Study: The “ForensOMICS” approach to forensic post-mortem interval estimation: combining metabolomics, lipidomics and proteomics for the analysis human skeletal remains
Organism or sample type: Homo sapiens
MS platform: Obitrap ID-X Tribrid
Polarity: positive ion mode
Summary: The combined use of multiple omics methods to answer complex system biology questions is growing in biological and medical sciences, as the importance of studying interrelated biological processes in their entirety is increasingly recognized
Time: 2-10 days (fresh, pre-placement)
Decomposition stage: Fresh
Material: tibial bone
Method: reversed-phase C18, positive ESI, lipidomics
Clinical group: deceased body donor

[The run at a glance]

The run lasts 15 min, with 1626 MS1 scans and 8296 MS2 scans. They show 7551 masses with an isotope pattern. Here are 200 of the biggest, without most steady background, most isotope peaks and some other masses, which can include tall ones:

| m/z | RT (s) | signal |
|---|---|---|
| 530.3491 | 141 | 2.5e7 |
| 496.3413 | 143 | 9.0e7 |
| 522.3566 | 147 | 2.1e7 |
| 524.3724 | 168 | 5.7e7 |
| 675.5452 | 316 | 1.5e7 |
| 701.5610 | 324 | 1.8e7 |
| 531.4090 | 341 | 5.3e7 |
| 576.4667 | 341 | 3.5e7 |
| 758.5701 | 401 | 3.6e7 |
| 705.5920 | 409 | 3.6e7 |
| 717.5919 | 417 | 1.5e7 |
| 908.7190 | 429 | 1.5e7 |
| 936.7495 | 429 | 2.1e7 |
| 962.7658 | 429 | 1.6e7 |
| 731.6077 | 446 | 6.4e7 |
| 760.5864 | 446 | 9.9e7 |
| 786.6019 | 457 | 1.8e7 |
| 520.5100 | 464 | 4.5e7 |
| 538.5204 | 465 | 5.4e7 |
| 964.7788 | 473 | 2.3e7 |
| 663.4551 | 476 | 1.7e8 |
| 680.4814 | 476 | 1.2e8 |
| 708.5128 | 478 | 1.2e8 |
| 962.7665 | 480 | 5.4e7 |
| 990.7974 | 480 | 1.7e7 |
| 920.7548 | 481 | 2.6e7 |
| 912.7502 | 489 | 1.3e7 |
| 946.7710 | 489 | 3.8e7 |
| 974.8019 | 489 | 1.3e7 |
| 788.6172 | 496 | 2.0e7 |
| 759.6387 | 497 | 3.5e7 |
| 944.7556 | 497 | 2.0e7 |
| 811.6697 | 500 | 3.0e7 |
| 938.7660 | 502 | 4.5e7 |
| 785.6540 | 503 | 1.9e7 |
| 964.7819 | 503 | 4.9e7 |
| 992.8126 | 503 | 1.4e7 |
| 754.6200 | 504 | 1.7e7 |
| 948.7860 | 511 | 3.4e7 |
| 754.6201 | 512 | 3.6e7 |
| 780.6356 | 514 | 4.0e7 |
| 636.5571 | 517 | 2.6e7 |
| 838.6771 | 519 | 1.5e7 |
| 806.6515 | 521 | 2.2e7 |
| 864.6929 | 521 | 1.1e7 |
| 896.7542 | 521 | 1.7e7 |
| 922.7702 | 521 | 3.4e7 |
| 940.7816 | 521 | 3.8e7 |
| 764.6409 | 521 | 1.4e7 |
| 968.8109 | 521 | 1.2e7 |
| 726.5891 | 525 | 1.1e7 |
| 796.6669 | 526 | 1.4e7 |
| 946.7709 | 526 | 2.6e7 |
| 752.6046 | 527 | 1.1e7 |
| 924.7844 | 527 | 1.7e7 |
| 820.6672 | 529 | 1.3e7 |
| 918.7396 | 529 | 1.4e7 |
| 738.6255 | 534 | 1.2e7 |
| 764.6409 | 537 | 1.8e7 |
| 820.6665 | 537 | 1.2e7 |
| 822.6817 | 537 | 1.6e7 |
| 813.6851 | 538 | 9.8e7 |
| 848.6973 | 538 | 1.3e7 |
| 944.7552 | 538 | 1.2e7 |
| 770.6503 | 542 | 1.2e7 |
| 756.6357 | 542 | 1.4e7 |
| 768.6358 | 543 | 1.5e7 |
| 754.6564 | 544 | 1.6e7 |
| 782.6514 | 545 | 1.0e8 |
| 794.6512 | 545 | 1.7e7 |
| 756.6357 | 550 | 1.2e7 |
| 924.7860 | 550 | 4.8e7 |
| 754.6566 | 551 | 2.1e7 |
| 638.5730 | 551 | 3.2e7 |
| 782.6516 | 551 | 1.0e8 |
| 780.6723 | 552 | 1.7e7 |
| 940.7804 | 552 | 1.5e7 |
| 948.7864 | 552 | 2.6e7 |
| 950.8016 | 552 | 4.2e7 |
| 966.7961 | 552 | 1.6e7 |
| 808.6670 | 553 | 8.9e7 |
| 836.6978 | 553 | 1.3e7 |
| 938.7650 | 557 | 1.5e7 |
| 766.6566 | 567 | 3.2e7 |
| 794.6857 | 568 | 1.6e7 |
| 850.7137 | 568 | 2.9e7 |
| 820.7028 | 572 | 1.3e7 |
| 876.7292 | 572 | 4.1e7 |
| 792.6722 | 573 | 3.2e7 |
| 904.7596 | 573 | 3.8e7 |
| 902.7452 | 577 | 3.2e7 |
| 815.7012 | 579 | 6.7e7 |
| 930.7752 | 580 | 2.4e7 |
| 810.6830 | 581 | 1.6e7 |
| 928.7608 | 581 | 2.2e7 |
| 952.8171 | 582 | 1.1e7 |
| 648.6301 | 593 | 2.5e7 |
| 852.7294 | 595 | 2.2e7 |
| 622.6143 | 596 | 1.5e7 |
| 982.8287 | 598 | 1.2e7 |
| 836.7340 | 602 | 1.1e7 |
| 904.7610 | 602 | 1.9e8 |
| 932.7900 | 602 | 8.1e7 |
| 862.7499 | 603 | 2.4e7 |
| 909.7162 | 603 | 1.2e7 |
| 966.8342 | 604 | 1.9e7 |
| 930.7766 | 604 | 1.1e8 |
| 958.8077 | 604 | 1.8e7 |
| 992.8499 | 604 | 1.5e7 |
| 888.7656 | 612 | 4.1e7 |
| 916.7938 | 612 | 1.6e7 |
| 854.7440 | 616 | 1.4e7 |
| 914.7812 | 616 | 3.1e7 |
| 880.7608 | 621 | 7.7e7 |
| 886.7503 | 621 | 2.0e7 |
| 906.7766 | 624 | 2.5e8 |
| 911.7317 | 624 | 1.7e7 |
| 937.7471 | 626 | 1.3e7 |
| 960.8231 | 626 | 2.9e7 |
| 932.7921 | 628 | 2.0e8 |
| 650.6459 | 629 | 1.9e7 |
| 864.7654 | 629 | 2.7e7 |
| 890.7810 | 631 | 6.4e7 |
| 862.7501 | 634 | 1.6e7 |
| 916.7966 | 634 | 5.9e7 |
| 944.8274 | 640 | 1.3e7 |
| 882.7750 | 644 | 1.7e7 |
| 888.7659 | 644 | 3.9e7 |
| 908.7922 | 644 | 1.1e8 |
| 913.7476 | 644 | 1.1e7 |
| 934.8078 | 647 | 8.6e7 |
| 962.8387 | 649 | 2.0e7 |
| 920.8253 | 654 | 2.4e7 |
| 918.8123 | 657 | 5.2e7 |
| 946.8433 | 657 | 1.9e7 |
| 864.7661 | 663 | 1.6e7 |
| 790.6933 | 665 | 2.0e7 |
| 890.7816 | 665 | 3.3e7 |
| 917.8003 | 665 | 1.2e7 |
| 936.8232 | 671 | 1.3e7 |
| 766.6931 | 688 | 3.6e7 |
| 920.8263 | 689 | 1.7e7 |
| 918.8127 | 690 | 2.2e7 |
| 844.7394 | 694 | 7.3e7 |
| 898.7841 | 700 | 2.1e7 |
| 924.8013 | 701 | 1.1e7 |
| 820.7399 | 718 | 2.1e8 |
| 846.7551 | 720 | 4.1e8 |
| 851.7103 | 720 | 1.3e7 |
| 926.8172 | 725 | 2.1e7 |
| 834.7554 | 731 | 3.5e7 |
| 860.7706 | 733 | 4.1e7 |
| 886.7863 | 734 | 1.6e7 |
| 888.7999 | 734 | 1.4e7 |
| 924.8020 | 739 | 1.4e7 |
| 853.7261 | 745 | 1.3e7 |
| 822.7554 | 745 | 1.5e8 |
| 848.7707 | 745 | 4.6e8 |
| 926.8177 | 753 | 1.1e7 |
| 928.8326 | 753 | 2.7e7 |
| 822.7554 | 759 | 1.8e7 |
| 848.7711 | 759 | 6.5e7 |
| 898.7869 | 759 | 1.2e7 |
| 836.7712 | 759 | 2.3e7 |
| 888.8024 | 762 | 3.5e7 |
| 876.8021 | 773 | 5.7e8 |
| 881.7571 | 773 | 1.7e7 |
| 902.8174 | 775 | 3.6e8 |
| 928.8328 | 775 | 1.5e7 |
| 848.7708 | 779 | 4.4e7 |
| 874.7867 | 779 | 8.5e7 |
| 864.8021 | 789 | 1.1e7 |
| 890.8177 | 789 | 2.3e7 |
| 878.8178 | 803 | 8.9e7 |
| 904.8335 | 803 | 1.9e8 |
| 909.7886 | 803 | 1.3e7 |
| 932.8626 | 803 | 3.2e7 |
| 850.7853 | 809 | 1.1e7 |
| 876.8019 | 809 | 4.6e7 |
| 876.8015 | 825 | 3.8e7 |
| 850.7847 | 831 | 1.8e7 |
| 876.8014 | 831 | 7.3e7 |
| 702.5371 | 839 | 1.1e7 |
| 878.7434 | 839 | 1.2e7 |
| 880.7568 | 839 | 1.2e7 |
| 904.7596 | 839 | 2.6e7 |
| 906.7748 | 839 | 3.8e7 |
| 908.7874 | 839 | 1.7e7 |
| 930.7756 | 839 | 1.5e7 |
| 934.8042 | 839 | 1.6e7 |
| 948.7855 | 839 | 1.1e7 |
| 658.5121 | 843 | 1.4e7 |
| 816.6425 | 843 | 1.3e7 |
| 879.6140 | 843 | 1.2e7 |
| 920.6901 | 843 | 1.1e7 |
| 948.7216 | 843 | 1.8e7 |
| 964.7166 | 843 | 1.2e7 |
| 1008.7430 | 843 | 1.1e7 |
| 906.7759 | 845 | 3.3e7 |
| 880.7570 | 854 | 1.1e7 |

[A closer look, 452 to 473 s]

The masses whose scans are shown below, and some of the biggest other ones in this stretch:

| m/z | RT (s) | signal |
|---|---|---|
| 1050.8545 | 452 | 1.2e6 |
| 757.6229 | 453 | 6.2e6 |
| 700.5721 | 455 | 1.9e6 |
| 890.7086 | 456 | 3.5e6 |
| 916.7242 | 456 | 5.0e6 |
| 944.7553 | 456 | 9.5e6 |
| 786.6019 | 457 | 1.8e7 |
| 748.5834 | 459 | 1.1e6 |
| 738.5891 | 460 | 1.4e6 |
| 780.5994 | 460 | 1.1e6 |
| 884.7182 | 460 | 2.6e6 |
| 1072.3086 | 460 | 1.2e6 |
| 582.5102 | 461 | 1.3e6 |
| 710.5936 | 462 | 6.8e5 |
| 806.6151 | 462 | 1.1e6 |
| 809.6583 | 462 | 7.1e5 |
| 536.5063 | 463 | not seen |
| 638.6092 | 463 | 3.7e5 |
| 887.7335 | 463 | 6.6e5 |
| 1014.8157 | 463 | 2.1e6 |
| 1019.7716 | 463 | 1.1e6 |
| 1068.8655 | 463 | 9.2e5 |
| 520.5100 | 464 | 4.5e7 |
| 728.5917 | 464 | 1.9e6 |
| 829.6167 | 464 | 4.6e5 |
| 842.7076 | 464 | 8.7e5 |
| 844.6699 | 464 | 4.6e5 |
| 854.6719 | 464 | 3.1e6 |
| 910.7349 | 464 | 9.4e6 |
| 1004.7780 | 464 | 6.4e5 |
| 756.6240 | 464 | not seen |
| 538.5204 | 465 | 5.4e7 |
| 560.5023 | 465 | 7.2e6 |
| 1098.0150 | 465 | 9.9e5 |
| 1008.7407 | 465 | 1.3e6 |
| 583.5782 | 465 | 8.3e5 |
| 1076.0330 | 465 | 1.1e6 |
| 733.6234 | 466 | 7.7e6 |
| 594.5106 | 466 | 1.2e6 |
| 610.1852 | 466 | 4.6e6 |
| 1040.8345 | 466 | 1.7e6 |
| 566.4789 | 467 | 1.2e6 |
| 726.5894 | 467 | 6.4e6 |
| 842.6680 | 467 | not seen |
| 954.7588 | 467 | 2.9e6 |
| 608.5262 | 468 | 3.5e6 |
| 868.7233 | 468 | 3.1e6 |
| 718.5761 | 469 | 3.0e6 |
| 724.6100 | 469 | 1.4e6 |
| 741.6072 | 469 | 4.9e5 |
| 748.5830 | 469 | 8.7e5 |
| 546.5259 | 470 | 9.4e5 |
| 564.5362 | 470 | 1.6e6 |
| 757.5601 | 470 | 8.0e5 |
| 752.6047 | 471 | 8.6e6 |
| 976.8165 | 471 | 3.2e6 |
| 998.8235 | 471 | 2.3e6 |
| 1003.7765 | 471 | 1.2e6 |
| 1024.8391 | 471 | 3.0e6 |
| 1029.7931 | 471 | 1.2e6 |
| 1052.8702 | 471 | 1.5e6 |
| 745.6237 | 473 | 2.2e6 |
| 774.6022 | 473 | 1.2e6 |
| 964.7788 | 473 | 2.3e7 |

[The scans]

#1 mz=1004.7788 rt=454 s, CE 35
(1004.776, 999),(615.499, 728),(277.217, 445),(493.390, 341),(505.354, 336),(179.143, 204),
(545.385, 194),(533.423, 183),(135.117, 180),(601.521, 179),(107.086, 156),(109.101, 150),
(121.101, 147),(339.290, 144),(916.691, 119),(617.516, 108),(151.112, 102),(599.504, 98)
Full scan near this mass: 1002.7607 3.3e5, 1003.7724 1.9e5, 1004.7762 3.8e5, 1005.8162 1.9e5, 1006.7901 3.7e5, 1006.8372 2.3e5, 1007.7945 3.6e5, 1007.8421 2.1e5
Low-mass fragments fit 151.112 C10H15O+, 109.101 C8H13+, 107.086 C8H11+. No formula scored well. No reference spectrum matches.

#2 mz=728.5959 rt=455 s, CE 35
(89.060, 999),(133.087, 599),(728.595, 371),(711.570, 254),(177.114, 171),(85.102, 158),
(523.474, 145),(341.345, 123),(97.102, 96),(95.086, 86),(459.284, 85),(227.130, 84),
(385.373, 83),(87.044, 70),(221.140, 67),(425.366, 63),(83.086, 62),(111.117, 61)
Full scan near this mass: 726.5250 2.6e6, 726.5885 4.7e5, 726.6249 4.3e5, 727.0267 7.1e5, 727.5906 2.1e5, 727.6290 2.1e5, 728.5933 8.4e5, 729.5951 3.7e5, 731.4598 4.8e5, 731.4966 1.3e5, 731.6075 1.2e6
Mass differences fit NH3 to 711.570. Low-mass fragments fit 111.117 C8H15+, 97.102 C7H13+, 95.086 C7H11+, 89.060 C4H9O2+, 87.044 C4H7O2+, 85.102 C6H13+, 83.086 C6H11+. No formula scored well. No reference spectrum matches.

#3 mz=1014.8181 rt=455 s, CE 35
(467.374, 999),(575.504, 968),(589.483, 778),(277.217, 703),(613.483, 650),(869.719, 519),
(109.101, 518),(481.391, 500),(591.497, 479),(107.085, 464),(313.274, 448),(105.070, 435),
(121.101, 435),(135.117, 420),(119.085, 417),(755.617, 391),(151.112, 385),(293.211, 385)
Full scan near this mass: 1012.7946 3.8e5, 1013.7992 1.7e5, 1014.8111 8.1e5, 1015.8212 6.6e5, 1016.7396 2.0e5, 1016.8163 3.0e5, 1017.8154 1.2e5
Low-mass fragments fit 151.112 C10H15O+, 119.085 C9H11+, 109.101 C8H13+, 107.085 C8H11+, 105.070 C8H9+. No formula scored well. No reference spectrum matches.

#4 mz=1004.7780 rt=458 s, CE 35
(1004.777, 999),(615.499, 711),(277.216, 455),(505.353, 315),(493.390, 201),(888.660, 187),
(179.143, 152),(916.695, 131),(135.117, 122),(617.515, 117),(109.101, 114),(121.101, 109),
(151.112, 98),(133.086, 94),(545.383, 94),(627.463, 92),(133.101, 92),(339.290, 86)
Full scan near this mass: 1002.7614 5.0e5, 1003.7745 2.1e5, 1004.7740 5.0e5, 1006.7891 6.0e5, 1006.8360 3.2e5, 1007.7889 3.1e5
Low-mass fragments fit 151.112 C10H15O+, 109.101 C8H13+. No formula scored well. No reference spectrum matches.

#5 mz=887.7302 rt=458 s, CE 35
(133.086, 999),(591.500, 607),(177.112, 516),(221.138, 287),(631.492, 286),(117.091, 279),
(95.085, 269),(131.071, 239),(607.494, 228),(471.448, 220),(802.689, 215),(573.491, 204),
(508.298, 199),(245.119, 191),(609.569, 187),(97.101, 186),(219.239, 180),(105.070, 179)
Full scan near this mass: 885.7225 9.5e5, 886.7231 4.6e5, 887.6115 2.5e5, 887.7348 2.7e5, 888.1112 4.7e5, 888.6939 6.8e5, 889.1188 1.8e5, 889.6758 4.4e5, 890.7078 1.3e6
Tentatively the lipid HexCer 44:2;O4 (C50H95NO10, [M+NH4]+). The spectrum may be mixed.
Peak assignments:
95.085 C7H11+
97.101 C7H13+
105.070 C8H9+
117.091 C6H13O2+
131.071 C6H11O3+
245.119 C18H15N+•
631.492 C34H67N2O8+

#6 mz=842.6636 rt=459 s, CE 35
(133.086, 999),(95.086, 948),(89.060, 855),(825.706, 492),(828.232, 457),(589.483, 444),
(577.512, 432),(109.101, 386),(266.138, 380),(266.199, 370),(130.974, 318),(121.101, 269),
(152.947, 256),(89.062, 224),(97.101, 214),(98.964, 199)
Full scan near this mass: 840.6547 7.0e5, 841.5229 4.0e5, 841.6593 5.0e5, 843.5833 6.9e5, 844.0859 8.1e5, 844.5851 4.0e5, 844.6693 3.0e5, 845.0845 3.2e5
Ion formula probably C48H93NO8P+. Class: Glycerophospholipids.
Peak assignments:
95.086 C7H11+
97.101 C7H13+
109.101 C8H13+
266.138 C14H20NO4+
589.483 C37H65O5+

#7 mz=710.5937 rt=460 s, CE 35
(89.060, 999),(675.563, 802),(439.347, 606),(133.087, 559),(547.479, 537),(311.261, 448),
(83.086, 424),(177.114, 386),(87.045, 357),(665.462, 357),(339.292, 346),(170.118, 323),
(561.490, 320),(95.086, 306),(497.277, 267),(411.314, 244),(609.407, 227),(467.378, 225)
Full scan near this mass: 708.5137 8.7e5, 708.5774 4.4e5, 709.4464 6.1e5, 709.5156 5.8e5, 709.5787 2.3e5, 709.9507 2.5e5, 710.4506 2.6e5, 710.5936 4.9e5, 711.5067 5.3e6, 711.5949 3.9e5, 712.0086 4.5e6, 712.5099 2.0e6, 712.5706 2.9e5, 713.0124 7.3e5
Ion formula probably C42H80NO7+. The spectrum may be mixed.

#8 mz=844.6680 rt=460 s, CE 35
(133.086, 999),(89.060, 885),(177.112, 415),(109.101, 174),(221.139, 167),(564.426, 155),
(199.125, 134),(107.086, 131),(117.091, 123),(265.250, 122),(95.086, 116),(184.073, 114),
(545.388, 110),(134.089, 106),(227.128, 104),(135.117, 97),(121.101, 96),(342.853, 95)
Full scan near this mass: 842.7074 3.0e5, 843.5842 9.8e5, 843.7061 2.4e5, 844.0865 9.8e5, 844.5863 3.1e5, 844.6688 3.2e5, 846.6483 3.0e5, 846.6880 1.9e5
Low-mass fragments fit 117.091 C6H13O2+, 109.101 C8H13+, 107.086 C8H11+, 95.086 C7H11+, 89.060 C4H9O2+. No formula scored well. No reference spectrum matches. The spectrum may be mixed.

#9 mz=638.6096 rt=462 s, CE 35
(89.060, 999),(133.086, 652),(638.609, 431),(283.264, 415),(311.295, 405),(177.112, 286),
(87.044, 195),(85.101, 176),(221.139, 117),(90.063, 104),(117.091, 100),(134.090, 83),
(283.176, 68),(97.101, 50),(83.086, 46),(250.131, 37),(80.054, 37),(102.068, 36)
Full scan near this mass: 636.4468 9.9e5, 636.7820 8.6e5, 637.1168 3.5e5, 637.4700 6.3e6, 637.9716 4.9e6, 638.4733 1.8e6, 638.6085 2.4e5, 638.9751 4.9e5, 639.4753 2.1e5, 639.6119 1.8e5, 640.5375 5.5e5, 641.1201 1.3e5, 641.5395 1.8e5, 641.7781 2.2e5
The ion is C40H80NO4+. A better scan would help confirm this. The spectrum may be mixed.
Peak assignments:
83.086 C6H11+
85.101 C6H13+
87.044 C4H7O2+
97.101 C7H13+
117.091 C6H13O2+
283.264 C18H35O2+
311.295 C20H39O2+
638.609 C40H80NO4+ precursor

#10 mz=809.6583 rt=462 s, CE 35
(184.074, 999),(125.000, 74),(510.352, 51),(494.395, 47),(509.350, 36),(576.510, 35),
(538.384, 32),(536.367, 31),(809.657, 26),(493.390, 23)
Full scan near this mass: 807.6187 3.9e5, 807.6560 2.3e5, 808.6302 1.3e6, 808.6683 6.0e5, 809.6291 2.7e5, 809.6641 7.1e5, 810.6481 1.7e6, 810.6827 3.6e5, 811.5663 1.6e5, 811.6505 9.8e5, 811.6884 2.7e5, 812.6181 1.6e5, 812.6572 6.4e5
Probably SM 42:4;O2, C47H89N2O6P, as [M+H]+.
Peak assignments:
125.000 C2H6O4P+
184.074 C5H15NO4P+
494.395 C26H57NO5P+
809.657 C47H90N2O6P+ precursor

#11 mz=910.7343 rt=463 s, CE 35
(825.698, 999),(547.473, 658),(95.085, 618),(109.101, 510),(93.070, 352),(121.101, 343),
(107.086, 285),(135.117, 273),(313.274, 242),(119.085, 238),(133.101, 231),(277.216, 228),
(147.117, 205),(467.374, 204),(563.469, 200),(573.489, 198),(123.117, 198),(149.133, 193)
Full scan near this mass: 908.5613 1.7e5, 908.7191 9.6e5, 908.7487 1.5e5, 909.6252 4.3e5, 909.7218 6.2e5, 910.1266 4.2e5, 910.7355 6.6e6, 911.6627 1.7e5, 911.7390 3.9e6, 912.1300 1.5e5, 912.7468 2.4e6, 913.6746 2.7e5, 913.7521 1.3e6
Low-mass fragments fit 149.133 C11H17+, 147.117 C11H15+, 123.117 C9H15+, 119.085 C9H11+, 109.101 C8H13+, 107.086 C8H11+, 95.085 C7H11+, 93.070 C7H9+. No formula scored well. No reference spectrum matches.

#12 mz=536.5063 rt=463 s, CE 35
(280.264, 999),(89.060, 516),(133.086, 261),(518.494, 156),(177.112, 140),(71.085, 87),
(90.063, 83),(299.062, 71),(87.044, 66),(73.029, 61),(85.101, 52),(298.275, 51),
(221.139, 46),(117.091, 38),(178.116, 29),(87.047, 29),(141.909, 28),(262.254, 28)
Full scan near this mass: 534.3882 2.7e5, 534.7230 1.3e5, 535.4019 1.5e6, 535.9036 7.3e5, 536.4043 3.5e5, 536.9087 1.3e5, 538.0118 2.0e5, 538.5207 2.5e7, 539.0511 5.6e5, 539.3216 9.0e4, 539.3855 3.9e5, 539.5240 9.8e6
Mass differences fit H2O to 518.494. Low-mass fragments fit 89.060 C4H9O2+, 87.044 C4H7O2+, 85.101 C6H13+, 73.029 C3H5O2+, 71.085 C5H11+. No formula scored well. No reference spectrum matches.

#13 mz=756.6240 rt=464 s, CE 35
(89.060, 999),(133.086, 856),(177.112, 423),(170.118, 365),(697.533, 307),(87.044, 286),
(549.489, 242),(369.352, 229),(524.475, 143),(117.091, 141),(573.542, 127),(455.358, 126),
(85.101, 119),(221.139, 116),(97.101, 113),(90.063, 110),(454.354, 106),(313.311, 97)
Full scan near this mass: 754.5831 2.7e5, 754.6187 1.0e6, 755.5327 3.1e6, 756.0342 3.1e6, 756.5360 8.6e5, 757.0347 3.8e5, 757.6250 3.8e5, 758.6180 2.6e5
Ion formula probably C40H86NO11+. A better scan would help confirm this.
Peak assignments:
85.101 C6H13+
87.044 C4H7O2+
97.101 C7H13+
117.091 C6H13O2+
170.118 C9H16NO2+
313.311 C20H41O2+
369.352 C27H45+

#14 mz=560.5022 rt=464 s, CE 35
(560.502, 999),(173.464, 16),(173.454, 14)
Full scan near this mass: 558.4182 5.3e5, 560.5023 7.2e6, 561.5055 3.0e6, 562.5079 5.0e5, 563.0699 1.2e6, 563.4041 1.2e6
The ion is C34H67NNaO3+. Another ion of the same compound would help confirm this.

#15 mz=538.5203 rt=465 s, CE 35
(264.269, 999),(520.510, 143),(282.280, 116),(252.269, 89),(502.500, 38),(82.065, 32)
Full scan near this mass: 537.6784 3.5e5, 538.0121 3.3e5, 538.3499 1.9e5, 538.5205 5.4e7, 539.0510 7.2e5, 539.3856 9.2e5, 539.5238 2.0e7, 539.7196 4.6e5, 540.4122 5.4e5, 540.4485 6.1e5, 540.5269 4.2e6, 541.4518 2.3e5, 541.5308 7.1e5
Elutes with scan 14, and together they fit one molecule, C34H67NO3, as [M+Na]+ there and [M+H]+ here. Cer 18:1;O2/16:0, C34H67NO3, [M+H]+; ceramide by its class-specific fragments. Double-bond positions are not determined.
Peak assignments:
252.269 C17H34N+
264.269 C18H34N+
282.280 C18H36NO+
520.510 C34H66NO2+

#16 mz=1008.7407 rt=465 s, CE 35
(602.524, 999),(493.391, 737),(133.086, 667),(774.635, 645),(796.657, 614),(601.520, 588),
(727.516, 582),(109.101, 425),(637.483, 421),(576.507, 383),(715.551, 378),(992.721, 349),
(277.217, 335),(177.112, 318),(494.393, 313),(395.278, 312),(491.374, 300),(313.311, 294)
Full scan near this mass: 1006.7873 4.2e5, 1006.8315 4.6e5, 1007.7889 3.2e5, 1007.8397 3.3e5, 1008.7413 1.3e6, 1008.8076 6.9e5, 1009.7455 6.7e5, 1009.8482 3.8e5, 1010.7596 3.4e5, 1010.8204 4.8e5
Low-mass fragments fit 109.101 C8H13+. No formula scored well. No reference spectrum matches.

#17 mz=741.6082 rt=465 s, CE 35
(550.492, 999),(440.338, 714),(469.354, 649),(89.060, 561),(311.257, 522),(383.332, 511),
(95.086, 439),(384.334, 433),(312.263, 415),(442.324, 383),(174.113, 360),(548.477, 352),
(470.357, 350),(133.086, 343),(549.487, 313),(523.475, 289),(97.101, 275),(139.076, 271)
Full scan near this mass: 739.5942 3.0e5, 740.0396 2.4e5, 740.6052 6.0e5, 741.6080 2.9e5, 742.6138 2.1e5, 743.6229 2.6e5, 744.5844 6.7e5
Low-mass fragments fit 174.113 C8H16NO3+, 97.101 C7H13+, 95.086 C7H11+, 89.060 C4H9O2+. No formula scored well. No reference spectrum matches.

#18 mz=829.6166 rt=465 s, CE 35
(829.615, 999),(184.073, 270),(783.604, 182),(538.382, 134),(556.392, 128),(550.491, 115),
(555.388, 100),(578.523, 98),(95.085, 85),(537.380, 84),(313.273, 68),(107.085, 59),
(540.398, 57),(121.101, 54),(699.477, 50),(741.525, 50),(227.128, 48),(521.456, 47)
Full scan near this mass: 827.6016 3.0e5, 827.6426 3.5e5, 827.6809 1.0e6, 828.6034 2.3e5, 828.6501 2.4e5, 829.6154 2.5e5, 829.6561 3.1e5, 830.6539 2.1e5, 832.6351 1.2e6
Low-mass fragments fit 107.085 C8H11+, 95.085 C7H11+. No formula scored well. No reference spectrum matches. The spectrum may be mixed.

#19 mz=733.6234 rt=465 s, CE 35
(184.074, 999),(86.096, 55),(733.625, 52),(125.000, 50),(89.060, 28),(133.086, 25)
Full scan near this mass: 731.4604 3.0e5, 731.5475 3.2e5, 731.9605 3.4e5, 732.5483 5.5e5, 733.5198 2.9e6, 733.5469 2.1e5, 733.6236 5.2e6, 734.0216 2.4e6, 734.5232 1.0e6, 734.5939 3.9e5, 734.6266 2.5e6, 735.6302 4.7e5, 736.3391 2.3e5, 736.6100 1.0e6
Ion C41H86N2O6P+, likely [M+H]+ of C41H85N2O6P; structure open. Class: Sphingolipids.
Peak assignments:
86.096 C5H12N+
125.000 C2H6O4P+
184.074 C5H15NO4P+
733.625 C41H86N2O6P+ precursor

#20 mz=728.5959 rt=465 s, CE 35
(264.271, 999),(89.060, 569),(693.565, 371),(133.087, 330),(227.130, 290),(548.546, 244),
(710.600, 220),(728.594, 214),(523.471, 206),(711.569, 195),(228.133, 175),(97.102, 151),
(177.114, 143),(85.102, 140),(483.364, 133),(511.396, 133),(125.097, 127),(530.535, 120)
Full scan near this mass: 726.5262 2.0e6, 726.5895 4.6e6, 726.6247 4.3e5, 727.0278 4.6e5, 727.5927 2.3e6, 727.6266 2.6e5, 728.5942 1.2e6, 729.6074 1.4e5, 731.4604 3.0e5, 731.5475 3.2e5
Ion formula probably C42H83NO6P+. Another ion of the same compound would help confirm this.

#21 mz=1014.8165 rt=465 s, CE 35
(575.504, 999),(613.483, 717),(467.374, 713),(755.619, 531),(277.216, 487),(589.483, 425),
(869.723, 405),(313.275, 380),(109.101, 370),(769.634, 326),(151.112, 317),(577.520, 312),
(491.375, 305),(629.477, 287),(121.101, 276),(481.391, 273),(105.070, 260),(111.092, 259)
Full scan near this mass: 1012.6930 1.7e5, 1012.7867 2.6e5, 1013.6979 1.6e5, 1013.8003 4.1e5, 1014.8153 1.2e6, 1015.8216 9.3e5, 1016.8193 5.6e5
Low-mass fragments fit 151.112 C10H15O+, 111.092 C6H11N2+, 109.101 C8H13+, 105.070 C8H9+. No formula scored well. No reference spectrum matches.

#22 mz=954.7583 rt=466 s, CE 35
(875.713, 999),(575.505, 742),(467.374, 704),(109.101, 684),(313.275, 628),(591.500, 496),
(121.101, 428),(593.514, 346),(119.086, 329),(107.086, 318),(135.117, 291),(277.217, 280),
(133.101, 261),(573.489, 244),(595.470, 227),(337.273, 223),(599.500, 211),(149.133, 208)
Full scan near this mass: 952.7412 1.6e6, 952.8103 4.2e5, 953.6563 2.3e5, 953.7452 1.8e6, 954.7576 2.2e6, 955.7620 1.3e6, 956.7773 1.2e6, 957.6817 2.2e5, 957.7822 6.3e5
Ion formula probably C62H100NO6+. A better scan would help confirm this.
Peak assignments:
107.086 C8H11+
109.101 C8H13+
119.086 C9H11+
149.133 C11H17+
277.217 C18H29O2+
313.275 C19H37O3+
337.273 C21H37O3+
467.374 C28H51O5+
573.489 C37H65O4+
575.505 C37H67O4+
593.514 C37H69O5+
595.470 C39H63O4+
875.713 C57H95O6+

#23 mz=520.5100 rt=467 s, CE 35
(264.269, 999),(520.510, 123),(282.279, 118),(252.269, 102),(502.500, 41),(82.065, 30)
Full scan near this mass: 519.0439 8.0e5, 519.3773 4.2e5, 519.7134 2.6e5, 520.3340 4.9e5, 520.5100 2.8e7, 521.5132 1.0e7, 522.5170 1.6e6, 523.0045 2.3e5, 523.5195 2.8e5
Appears at about the same time as scan 15, and the two masses fit one molecule, C34H67NO3, as [M+H]+ there and [M+H-H2O]+ here. That would make the ion C34H66NO2+.
Peak assignments:
252.269 C17H34N+
264.269 C18H34N+
282.279 C18H36NO+
502.500 C34H64NO+
520.510 C34H66NO2+ precursor

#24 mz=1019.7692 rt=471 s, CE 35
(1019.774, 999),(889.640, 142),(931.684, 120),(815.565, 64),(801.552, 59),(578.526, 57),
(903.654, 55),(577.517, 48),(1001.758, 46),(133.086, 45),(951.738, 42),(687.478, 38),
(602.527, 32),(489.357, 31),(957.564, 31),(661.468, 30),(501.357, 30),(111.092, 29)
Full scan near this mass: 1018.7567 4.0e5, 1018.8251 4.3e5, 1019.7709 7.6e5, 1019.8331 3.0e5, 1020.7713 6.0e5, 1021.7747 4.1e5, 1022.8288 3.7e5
Mass differences fit H2O to 1001.758. Low-mass fragments fit 111.092 C6H11N2+. No formula scored well. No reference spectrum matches.

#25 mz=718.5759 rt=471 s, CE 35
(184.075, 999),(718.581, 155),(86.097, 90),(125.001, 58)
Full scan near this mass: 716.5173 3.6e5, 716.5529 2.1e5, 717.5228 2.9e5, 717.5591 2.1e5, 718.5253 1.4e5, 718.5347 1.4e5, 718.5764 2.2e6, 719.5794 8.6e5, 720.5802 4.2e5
Ion C40H81NO7P+, likely [M+H]+ of C40H80NO7P; structure open. Class: Glycerophospholipids.
Peak assignments:
86.097 C5H12N+
184.075 C12H10NO+
718.581 C40H81NO7P+ precursor

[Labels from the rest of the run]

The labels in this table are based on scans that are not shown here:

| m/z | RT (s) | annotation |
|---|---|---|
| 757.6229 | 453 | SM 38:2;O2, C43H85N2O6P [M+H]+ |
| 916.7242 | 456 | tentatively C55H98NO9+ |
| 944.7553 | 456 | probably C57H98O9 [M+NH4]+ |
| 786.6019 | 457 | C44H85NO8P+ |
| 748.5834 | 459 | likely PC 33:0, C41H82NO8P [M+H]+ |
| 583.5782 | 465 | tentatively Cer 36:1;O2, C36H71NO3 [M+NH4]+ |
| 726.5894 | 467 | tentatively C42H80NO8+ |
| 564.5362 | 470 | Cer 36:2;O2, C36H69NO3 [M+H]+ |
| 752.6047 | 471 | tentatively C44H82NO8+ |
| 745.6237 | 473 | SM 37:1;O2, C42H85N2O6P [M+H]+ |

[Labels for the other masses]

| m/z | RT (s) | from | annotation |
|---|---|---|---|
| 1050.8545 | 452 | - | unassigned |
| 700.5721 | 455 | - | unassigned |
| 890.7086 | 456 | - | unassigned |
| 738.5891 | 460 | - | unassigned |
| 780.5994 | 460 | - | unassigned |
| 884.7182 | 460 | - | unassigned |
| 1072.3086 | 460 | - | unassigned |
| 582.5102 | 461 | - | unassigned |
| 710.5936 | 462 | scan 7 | tentatively C42H80NO7+ (the spectrum may be mixed) |
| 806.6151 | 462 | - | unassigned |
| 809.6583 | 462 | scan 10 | likely SM 42:4;O2, C47H89N2O6P [M+H]+ |
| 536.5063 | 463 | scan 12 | unassigned |
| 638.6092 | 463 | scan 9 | probably C40H80NO4+ (the spectrum may be mixed) |
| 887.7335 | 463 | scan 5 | tentatively HexCer 44:2;O4, C50H95NO10 [M+NH4]+ (the spectrum may be mixed) |
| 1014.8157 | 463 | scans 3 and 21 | unassigned |
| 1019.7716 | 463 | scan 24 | unassigned |
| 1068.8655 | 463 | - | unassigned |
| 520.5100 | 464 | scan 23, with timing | probably [M+H-H2O]+ of the molecule that gives 538.5204 (Cer 18:1;O2/16:0) |
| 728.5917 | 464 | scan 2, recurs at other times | unassigned (perhaps background, or a peak's tail) |
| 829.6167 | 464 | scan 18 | unassigned |
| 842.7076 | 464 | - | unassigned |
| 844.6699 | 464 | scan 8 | unassigned |
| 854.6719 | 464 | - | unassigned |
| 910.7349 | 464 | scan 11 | unassigned |
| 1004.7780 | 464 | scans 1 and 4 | unassigned |
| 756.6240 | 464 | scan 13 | tentatively C40H86NO11+ (not in the survey scan, so doubtful) |
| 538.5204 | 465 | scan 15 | Cer 18:1;O2/16:0, C34H67NO3 [M+H]+ |
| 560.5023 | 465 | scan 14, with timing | probably [M+Na]+ of the molecule that gives 538.5204 (Cer 18:1;O2/16:0) |
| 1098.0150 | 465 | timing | probably [2M+Na]+ of the molecule that gives 538.5204 (Cer 18:1;O2/16:0) |
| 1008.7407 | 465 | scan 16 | unassigned |
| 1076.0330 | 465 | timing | probably [2M+H]+ of the molecule that gives 538.5204 (Cer 18:1;O2/16:0) |
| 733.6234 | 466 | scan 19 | probably C41H85N2O6P [M+H]+ |
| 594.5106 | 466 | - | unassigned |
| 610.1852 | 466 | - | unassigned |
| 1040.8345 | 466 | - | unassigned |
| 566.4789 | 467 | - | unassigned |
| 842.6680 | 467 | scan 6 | tentatively C48H93NO8P+ (not in the survey scan, so doubtful) |
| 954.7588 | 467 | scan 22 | tentatively C62H100NO6+ |
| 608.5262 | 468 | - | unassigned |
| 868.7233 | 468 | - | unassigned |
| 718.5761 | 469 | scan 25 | probably C40H80NO7P [M+H]+ |
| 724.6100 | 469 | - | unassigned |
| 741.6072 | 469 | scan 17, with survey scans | probably an isotope peak of 740.6047 |
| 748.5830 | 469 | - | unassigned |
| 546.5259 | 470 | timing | probably [M+H-H2O]+ of the molecule that gives 564.5362 (Cer 36:2;O2) |
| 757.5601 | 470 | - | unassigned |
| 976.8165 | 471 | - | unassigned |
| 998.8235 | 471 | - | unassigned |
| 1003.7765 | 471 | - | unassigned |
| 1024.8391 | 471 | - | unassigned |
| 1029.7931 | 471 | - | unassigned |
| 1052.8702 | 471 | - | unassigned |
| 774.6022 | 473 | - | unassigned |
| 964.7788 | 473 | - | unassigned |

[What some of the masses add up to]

- At 465 s, 5 masses probably come from one molecule, Cer 18:1;O2/16:0 (C34H67NO3): 538.5204 [M+H]+, 560.5023 [M+Na]+, 520.5100 [M+H-H2O]+, 1076.0330 [2M+H]+ and 1098.0150 [2M+Na]+.
- At 470 s, 2 masses probably come from one molecule, Cer 36:2;O2 (C36H69NO3): 564.5362 [M+H]+ and 546.5259 [M+H-H2O]+.